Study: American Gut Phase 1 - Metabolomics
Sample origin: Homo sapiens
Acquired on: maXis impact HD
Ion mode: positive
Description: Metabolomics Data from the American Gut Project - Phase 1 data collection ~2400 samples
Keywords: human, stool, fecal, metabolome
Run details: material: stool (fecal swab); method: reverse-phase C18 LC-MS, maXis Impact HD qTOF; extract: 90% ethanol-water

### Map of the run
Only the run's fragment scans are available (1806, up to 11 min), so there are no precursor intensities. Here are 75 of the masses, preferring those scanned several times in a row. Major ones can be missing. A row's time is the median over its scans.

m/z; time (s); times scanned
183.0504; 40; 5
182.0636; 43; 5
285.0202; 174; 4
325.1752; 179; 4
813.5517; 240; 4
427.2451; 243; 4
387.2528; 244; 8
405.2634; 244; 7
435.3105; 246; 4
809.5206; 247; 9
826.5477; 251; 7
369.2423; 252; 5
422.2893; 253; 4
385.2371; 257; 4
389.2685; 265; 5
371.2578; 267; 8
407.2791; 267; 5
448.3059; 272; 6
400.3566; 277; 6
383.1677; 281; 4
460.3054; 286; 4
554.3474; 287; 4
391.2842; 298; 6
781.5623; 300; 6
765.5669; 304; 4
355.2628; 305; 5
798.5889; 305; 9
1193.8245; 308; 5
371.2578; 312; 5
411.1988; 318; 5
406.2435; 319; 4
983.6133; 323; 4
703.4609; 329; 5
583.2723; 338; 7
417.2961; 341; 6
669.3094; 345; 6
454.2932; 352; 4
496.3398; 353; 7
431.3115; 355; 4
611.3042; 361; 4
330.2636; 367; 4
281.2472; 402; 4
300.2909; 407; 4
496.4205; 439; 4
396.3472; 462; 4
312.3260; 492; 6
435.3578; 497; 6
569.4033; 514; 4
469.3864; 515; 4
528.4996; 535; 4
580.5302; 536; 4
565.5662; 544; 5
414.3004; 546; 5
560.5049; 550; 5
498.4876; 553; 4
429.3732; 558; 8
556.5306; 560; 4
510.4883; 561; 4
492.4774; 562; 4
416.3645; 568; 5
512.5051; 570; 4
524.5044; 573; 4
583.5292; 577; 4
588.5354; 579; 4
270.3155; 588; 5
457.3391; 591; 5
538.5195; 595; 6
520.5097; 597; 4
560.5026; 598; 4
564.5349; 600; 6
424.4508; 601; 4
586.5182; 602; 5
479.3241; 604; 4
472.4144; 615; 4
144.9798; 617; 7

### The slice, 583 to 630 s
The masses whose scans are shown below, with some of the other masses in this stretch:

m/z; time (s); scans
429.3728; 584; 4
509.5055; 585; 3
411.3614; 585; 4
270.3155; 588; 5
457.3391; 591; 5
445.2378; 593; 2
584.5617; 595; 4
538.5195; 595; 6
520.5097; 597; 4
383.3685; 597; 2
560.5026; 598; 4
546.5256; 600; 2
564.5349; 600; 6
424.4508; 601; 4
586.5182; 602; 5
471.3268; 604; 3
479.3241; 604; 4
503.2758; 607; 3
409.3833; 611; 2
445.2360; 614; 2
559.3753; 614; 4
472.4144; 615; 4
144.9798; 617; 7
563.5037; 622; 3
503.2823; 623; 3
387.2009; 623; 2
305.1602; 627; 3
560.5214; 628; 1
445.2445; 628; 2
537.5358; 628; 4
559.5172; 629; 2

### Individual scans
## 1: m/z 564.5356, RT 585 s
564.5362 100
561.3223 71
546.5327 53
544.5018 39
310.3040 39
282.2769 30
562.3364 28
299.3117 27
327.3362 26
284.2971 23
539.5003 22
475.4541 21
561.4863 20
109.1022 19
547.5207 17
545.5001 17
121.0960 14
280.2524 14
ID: Fragments with one fitting formula: 121.0960 C4H13N2O2+.

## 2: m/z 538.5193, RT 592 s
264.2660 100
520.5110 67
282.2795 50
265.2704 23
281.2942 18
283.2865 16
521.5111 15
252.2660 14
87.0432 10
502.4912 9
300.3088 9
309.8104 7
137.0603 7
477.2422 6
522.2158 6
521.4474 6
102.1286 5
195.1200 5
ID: Lipid: Cer 18:1;O2/16:0 (C34H67NO3, [M+H]+).
Peak formulas, by exact mass:
- 87.0432 = C4H7O2+

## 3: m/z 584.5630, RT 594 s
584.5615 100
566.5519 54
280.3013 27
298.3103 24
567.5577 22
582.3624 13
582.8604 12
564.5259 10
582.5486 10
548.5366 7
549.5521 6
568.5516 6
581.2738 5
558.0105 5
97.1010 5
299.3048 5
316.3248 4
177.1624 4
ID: The ion is C36H74NO4+. This scan alone may not settle the call.

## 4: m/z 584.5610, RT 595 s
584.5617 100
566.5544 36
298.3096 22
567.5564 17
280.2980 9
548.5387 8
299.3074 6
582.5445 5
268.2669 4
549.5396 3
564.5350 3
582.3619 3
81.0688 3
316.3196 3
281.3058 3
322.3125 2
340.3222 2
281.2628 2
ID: The ion is C36H74NO4+. Estimated probability 1.00.
Peak formulas, by exact mass:
- 81.0688 = C6H9+
- 280.2980 = C19H38N+
- 298.3096 = C19H40NO+
- 316.3196 = C19H42NO2+
- 548.5387 = C36H70NO2+ (loss of 2 H2O)
- 584.5617 = C36H74NO4+ precursor

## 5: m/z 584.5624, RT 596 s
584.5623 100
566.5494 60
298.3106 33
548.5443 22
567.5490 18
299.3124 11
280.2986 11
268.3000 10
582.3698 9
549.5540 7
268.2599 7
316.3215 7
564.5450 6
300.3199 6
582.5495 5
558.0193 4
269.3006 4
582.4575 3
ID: The ion is C36H74NO4+. This scan alone may not settle the call.

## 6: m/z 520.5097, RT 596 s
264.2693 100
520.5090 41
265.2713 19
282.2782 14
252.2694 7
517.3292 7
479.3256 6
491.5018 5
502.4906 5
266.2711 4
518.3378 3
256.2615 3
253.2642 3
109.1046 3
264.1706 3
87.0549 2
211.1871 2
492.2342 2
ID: Elutes with scan 2, and together they fit one molecule, C34H67NO3, as [M+H]+ there and [M+H-H2O]+ here. That would make the ion C34H66NO2+.

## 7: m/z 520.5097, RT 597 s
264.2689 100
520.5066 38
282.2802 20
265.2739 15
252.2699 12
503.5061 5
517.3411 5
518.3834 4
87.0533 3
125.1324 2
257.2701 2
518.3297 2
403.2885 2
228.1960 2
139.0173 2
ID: Appears at about the same time as scan 2, and together they fit one molecule, C34H67NO3, as [M+H]+ there and [M+H-H2O]+ here. So this ion is probably C34H66NO2+.

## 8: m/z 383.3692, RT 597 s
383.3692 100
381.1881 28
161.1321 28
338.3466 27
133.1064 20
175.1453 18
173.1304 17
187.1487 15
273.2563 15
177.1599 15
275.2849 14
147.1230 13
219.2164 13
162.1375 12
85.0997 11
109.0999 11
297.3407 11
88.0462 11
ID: Mass differences fit CH3NO to 338.3466. Fragments with one fitting formula: 161.1321 C12H17+, 147.1230 C5H15N4O+.

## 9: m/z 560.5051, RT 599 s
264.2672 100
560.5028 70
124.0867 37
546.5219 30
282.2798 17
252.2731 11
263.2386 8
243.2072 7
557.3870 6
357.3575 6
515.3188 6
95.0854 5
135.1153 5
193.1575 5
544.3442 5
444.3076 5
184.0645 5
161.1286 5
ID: Elutes with scan 2, and the two masses fit one molecule, C34H67NO3, as [M+H]+ there and [M+Na]+ here. Going by this scan only: Best ion formula, uncertain: C36H66NO3+. Estimated probability 0.53.
Peak formulas, by exact mass:
- 95.0854 = C7H11+
- 193.1575 = C13H21O+
- 264.2672 = C18H34N+
- 560.5028 = C36H66NO3+ precursor

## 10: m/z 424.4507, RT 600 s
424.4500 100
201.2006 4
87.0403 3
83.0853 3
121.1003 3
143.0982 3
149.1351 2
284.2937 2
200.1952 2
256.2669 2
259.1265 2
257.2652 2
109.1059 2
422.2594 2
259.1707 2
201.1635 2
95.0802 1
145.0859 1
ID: Best ion formula, uncertain: C28H58NO+. This scan alone may not settle the call.

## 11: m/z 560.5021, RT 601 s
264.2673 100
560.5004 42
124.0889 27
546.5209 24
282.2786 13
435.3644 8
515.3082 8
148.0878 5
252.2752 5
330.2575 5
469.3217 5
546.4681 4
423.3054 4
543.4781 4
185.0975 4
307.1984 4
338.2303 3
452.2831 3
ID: Elutes with scan 2, and the two masses fit one molecule, C34H67NO3, as [M+H]+ there and [M+Na]+ here. Probably Cer 34:1;O2, C34H67NO3, as [M+Na]+. This ion alone may not settle the call. Estimated probability 0.78.
Peak formulas, by exact mass:
- 264.2673 = C18H34N+
- 282.2786 = C18H36NO+
- 560.5004 = C34H67NNaO3+ precursor

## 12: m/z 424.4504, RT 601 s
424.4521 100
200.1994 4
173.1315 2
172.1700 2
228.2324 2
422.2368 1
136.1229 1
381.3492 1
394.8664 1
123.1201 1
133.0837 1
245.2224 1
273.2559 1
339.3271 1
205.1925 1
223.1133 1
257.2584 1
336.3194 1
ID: Best ion formula, uncertain: C28H58NO+.

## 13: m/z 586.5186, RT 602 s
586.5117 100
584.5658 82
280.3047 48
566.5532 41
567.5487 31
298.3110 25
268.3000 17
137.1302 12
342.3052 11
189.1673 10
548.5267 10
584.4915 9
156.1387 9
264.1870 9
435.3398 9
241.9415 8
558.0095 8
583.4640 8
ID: Not annotated.

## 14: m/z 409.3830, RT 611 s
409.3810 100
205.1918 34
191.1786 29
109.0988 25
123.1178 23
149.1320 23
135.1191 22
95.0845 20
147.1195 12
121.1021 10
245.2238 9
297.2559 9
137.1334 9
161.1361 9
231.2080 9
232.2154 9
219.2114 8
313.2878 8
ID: Best ion formula, uncertain: C30H49+. This scan alone may not settle the call.

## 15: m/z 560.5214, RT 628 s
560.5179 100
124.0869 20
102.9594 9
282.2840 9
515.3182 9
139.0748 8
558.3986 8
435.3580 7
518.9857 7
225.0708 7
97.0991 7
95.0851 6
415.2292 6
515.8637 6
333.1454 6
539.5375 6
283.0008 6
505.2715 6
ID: Fragments with one fitting formula: 95.0851 C7H11+.

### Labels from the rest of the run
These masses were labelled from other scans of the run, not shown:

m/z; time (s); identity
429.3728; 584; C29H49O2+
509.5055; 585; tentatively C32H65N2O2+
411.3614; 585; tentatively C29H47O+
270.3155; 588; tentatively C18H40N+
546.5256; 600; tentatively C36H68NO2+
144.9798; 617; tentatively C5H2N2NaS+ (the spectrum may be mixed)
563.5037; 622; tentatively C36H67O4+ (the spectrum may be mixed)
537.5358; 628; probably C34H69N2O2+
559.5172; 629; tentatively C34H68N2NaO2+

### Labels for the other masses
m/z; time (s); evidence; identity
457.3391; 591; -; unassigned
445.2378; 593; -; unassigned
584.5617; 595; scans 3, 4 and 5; probably C36H74NO4+
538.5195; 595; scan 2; Cer 18:1;O2/16:0, C34H67NO3 [M+H]+
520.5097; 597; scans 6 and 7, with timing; probably [M+H-H2O]+ of the molecule that gives 538.5195 (Cer 18:1;O2/16:0)
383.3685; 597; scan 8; unassigned
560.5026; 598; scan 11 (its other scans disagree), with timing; probably [M+Na]+ of the molecule that gives 538.5195 (Cer 18:1;O2/16:0)
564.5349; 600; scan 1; unassigned
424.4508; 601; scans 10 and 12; tentatively C28H58NO+
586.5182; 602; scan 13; unassigned
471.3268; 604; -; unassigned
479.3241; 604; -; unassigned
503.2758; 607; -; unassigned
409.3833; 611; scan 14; tentatively C30H49+
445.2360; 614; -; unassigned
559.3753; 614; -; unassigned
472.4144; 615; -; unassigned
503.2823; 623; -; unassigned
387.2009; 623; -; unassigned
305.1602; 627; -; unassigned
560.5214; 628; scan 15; unassigned
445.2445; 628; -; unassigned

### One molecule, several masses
- At 595 s, 3 masses probably come from one molecule, Cer 18:1;O2/16:0 (C34H67NO3): 538.5195 [M+H]+, 560.5026 [M+Na]+ and 520.5097 [M+H-H2O]+.